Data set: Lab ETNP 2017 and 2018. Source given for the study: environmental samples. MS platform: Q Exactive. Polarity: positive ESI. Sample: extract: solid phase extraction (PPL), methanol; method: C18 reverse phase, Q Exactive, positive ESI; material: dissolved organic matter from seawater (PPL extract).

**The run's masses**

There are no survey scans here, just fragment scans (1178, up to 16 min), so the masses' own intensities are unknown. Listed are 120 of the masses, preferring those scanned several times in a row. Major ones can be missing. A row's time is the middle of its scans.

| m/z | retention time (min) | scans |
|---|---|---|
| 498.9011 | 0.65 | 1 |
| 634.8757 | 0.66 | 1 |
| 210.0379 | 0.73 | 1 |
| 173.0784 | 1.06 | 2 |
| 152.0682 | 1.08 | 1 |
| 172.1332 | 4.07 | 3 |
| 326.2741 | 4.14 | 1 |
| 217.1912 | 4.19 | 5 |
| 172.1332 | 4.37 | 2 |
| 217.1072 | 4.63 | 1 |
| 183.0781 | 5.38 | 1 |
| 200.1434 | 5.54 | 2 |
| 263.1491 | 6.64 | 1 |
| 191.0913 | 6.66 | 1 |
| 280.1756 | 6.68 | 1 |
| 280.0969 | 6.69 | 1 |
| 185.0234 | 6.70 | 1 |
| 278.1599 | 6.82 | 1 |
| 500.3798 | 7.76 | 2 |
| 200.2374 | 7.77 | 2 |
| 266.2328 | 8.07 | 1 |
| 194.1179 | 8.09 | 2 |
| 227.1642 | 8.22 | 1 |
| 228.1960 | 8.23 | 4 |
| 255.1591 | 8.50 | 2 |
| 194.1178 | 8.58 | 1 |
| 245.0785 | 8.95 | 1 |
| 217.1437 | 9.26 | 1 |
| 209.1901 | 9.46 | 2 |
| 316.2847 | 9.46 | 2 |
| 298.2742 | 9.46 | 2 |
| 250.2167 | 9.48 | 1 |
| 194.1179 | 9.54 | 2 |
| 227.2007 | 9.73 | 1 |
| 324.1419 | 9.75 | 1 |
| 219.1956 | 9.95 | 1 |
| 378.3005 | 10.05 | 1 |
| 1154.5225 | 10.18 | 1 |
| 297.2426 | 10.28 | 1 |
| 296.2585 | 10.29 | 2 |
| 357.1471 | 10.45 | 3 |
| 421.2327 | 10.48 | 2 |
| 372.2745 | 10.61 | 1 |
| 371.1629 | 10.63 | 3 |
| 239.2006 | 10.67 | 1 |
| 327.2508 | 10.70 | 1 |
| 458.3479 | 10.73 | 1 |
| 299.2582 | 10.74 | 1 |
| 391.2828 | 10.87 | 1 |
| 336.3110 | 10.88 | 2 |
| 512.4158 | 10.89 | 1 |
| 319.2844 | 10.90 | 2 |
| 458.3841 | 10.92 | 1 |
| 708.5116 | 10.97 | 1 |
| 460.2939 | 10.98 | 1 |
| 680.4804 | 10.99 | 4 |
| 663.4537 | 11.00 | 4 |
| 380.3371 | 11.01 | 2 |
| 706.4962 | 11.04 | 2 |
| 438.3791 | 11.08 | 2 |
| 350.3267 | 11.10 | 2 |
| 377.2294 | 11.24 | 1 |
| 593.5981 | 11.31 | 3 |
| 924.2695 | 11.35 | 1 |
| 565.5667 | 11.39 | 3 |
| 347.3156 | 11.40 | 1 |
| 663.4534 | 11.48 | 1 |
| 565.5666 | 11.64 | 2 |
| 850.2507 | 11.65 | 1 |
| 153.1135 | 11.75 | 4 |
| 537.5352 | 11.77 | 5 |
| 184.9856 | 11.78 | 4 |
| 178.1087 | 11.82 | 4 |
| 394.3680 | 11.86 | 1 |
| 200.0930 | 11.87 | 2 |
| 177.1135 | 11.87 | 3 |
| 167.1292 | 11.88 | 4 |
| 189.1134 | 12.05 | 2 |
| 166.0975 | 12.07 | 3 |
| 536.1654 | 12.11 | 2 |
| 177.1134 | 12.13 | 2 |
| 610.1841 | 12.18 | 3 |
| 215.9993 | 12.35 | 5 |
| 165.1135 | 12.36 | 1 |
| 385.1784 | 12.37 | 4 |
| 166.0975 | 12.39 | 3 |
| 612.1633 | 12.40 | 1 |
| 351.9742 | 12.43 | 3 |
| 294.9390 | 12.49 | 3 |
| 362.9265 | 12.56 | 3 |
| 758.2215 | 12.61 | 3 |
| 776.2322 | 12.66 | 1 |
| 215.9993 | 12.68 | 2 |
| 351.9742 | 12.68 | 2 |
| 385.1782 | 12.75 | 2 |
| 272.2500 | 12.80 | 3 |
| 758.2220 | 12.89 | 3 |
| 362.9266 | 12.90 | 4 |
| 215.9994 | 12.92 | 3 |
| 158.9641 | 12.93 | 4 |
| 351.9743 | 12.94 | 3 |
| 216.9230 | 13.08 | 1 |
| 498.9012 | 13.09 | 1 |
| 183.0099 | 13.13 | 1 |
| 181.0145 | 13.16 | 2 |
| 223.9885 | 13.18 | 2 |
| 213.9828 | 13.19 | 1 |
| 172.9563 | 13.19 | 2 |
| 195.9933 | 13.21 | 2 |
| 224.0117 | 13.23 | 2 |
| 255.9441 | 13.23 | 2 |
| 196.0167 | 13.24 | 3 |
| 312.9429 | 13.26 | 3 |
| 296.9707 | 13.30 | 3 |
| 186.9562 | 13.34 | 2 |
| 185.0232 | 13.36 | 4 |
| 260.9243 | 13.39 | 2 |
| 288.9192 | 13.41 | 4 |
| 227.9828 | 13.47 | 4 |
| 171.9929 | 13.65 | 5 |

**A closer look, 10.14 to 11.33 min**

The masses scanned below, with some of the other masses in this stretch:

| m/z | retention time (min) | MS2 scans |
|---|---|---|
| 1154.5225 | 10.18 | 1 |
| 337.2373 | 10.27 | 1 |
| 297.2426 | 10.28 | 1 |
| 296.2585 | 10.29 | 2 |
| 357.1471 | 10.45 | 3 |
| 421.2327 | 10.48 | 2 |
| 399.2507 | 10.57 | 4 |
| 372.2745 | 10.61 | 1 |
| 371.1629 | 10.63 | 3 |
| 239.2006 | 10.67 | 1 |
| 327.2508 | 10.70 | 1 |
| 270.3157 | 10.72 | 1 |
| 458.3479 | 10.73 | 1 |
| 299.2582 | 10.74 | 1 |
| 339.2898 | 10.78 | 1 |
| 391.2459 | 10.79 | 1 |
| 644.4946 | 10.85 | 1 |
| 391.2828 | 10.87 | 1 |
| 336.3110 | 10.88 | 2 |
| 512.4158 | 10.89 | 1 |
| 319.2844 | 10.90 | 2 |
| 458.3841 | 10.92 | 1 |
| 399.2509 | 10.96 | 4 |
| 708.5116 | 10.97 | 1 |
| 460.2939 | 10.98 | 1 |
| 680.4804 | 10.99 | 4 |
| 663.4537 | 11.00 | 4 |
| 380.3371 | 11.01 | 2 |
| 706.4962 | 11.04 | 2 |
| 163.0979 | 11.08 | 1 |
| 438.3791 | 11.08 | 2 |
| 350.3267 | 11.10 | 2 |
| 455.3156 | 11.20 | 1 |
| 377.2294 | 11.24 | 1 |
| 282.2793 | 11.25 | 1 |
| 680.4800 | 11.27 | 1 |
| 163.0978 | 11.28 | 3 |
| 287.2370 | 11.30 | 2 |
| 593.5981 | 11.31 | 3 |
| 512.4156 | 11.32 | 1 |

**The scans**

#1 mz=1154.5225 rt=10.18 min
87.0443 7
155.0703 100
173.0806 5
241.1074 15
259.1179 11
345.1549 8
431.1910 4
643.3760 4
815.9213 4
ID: Assigned product ions: 241.1074 C12H17O5+, 155.0703 C8H11O3+. Ion C52H84NO27+, likely [M+NH4]+ of C52H80O27; structure open. Likely class: Carboxylic acids and derivatives.
Ranked candidates for C52H80O27 [M+NH4]+:
  CC(O)CC(=O)OC(C)CC(=O)OC(C)CC(=O)OC(C)CC(=O)OC(C)CC(=O)OC(C)CC(=O)OC(C)CC(=O)OC(C)CC(=O)OC(C)CC(=O)OC(C)CC(=O)OC(C)CC(=O)OC(C)CC(=O)OC(C)CC(=O)O (in silico) (0.19)
  none of these (0.81)

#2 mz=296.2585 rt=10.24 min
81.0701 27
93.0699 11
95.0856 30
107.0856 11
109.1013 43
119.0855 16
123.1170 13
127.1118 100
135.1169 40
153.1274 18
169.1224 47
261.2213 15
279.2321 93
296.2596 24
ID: Fragment formulas: 279.2321 C18H31O2+, 127.1118 C8H15O+. The ion is C18H34NO2+.

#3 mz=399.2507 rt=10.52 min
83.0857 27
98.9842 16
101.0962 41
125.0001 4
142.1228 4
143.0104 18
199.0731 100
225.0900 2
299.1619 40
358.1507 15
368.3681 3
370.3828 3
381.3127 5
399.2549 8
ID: Assigned ions: 299.1619 C12H28O6P+, 199.0731 C6H16O5P+, 101.0962 C6H13O+. Tentative: Tri(butoxyethyl)phosphate (C18H39O7P, [M+H]+), C(CC)COCCOP(=O)(OCCOCCCC)OCCOCCCC, or a close isomer. (Organic phosphoric acids and derivatives)

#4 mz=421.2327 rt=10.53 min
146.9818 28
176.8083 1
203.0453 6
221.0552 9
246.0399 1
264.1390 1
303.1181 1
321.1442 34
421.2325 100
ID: Assigned product ions: 321.1442 C12H27NaO6P+, 221.0552 C6H15NaO5P+, 203.0453 C6H13NaO4P+, 146.9818 C2H5NaO4P+. Ion C18H39NaO7P+, likely [M+Na]+ of C18H39O7P; structure open. Likely class: Organic phosphoric acids and derivatives.
Ranked candidates for C18H39O7P [M+Na]+:
  Tri(butoxyethyl)phosphate, CCCCOCCOP(=O)(OCCOCCCC)OCCOCCCC (0.17)
  none of these (0.83)

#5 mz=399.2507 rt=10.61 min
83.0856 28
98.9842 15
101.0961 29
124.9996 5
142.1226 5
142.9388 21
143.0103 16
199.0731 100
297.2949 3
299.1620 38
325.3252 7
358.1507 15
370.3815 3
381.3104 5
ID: C18H39O7P, [M+H]+: Tri(butoxyethyl)phosphate or an isomer (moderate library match). CCCCOCCOP(=O)(OCCOCCCC)OCCOCCCC. Belongs to Organic acids and derivatives / Organic phosphoric acids and derivatives.

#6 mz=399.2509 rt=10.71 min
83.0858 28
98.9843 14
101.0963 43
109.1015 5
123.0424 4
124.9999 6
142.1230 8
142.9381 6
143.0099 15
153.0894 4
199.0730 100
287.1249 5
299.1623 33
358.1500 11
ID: Fragments: 299.1623 C12H28O6P+, 199.0730 C6H16O5P+, 143.0099 C2H8O5P+, 101.0963 C6H13O+, 98.9843 H4O4P+, 83.0858 C6H11+. [M+H]+ of C18H39O7P. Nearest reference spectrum Tri(butoxyethyl)phosphate, CCCCOCCOP(=O)(OCCOCCCC)OCCOCCCC; the fit is partial, so an isomer is as likely. (Organic phosphoric acids and derivatives)

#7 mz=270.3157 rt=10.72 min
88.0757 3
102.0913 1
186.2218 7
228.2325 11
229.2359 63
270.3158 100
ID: The ion is C18H40N+.

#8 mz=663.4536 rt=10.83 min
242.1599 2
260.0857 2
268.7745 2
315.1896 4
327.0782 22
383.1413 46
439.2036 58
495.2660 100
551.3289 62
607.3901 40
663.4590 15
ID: Assigned product ions: 551.3289 C34H48O4P+, 495.2660 C30H40O4P+, 439.2036 C26H32O4P+, 383.1413 C22H24O4P+. [M+H]+ of Tris(2,4-di-tert-butylphenyl)phosphate (C42H63O4P); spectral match. CC(C)(C)c1ccc(OP(=O)(Oc2ccc(C(C)(C)C)cc2C(C)(C)C)Oc2ccc(C(C)(C)C)cc2C(C)(C)C)c(C(C)(C)C)c1 No standard was run, so an isomer is possible. Belongs to Organic acids and derivatives > Organic phosphoric acids and derivatives.

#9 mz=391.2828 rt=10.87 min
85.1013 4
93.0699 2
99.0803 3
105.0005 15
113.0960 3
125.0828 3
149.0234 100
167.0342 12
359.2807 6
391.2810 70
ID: Best ion formula, uncertain: C22H40NaO4+. A better scan would help confirm this.

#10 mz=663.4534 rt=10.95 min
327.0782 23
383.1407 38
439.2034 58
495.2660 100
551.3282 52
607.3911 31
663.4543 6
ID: Assigned ions: 551.3282 C34H48O4P+, 495.2660 C30H40O4P+, 439.2034 C26H32O4P+. Neutral formula C42H63O4P ([M+H]+); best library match Tris(2,4-di-tert-butylphenyl)phosphate, SMILES CC(C)(C)c1ccc(OP(=O)(Oc2ccc(C(C)(C)C)cc2C(C)(C)C)Oc2ccc(C(C)(C)C)cc2C(C)(C)C)c(C(C)(C)C)c1. Isomers are not excluded. Compound class: Organic acids and derivatives > Organic phosphoric acids and derivatives.

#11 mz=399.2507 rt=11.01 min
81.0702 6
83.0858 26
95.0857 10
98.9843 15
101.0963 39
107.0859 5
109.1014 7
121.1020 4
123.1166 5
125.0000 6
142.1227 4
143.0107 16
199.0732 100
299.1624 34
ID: Fragments: 299.1624 C12H28O6P+, 199.0732 C6H16O5P+, 101.0963 C6H13O+. Tentative: Tri(butoxyethyl)phosphate (C18H39O7P, [M+H]+), CCCCOCCOP(=O)(OCCOCCCC)OCCOCCCC, or a close isomer. Class: Organic acids and derivatives > Organic phosphoric acids and derivatives.

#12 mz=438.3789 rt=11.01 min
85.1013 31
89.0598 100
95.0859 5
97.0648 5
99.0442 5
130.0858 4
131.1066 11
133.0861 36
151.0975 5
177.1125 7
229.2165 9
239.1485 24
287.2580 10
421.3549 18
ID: Ion C23H52NO6+, likely [M+NH4]+ of C23H48O6; structure open. Likely class: Organooxygen compounds.

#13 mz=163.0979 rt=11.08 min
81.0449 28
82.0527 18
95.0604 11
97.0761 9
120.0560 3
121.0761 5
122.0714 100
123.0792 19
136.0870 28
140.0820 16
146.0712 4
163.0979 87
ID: Fragments: 136.0870 C7H10N3+, 122.0714 C6H8N3+, 95.0604 C5H7N2+, 81.0449 C4H5N2+. The ion is C8H11N4+.

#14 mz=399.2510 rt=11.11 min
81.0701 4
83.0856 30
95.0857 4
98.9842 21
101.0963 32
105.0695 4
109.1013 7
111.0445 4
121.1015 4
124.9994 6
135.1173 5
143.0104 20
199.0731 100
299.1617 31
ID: Fragment formulas: 299.1617 C12H28O6P+, 199.0731 C6H16O5P+, 143.0104 C2H8O5P+, 101.0963 C6H13O+, 98.9842 H4O4P+, 83.0856 C6H11+. Tentative: Tri(butoxyethyl)phosphate (C18H39O7P, [M+H]+), CCCCOCCOP(=O)(OCCOCCCC)OCCOCCCC, or a close isomer. Compound class: Organic acids and derivatives / Organic phosphoric acids and derivatives.

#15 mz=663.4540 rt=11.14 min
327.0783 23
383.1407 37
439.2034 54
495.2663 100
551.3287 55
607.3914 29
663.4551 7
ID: Fragments: 551.3287 C34H48O4P+, 495.2663 C30H40O4P+. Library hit: Tris(2,4-di-tert-butylphenyl)phosphate; C42H63O4P; [M+H]+; CC(C)(C)c1ccc(OP(=O)(Oc2ccc(C(C)(C)C)cc2C(C)(C)C)Oc2ccc(C(C)(C)C)cc2C(C)(C)C)c(C(C)(C)C)c1. (Organic acids and derivatives / Organic phosphoric acids and derivatives)

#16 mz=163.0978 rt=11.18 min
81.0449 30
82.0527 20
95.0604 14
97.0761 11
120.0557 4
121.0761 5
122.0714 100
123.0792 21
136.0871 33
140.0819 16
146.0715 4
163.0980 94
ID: Fragment formulas: 136.0871 C7H10N3+, 122.0714 C6H8N3+. The ion is C8H11N4+.

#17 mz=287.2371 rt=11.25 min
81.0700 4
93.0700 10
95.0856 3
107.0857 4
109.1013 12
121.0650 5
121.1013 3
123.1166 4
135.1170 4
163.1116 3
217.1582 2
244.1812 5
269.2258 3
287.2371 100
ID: Fragments: 121.0650 C8H9O+, 109.1013 C8H13+, 93.0700 C7H9+, 81.0700 C6H9+. The ion is C20H31O+.

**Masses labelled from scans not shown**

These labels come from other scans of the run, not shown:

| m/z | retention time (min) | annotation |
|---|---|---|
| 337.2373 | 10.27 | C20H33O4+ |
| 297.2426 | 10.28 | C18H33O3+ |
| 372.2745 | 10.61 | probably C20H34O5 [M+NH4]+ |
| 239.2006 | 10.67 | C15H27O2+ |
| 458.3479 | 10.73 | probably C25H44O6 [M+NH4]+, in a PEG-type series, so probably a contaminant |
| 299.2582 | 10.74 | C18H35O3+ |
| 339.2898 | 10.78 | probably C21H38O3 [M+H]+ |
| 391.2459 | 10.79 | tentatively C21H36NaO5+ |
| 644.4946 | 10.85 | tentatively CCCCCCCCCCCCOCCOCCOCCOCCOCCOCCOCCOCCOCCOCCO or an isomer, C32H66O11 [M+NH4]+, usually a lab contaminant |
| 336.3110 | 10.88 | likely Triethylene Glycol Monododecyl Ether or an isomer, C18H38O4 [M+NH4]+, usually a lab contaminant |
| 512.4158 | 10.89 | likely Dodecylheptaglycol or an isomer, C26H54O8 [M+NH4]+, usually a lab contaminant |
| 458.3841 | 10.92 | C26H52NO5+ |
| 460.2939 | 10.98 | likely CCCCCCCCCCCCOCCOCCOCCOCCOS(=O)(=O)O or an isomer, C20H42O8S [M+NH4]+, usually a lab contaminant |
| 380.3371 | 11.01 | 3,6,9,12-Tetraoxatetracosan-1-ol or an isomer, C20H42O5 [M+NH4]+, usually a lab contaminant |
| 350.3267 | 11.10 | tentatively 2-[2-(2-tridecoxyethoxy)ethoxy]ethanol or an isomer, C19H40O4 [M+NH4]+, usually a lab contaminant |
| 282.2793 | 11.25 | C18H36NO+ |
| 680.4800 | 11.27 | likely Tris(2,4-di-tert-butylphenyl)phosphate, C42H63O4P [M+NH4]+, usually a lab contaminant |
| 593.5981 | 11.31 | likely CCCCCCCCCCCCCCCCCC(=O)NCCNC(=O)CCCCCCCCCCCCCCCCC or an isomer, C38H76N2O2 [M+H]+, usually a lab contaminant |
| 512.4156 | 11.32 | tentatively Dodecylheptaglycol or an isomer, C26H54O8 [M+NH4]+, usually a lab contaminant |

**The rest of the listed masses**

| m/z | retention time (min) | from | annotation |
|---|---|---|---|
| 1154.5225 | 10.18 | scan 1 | probably C52H80O27 [M+NH4]+ |
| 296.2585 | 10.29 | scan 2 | C18H34NO2+ |
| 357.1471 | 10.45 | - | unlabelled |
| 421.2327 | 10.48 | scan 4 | probably C18H39O7P [M+Na]+ |
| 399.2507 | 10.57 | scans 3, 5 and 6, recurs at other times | tentatively Tri(butoxyethyl)phosphate or an isomer, C18H39O7P [M+H]+, usually a lab contaminant (perhaps background, or a peak's tail) |
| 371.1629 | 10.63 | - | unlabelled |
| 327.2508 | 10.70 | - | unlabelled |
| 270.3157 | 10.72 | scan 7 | probably C18H40N+ |
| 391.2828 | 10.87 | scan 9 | tentatively C22H40NaO4+ |
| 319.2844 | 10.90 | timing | probably [M+H]+ of the molecule that gives 336.3110 (likely Triethylene Glycol Monododecyl Ether or an isomer), usually a lab contaminant |
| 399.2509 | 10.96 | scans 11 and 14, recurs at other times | tentatively Tri(butoxyethyl)phosphate or an isomer, C18H39O7P [M+H]+, usually a lab contaminant (perhaps background, or a peak's tail) |
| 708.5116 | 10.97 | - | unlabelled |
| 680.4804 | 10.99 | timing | probably [M+NH4]+ of the molecule that gives 663.4537 (putatively Tris(2,4-di-tert-butylphenyl)phosphate), usually a lab contaminant |
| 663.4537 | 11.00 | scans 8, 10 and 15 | putatively Tris(2,4-di-tert-butylphenyl)phosphate, C42H63O4P [M+H]+, usually a lab contaminant |
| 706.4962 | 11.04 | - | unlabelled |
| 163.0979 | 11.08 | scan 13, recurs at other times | C8H11N4+ (perhaps background, or a peak's tail) |
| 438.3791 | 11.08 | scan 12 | probably C23H48O6 [M+NH4]+, in a PEG-type series, so probably a contaminant |
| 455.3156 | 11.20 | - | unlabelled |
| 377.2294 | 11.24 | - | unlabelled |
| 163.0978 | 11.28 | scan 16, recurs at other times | C8H11N4+ (perhaps background, or a peak's tail) |
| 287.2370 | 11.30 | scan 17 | C20H31O+ |

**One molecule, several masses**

- At 10.88 min, 2 masses probably come from one molecule, likely Triethylene Glycol Monododecyl Ether or an isomer (C18H38O4), usually a lab contaminant: 336.3110 [M+NH4]+ and 319.2844 [M+H]+.
- At 11.00 min, 2 masses probably come from one molecule, putatively Tris(2,4-di-tert-butylphenyl)phosphate (C42H63O4P), usually a lab contaminant: 663.4537 [M+H]+ and 680.4804 [M+NH4]+.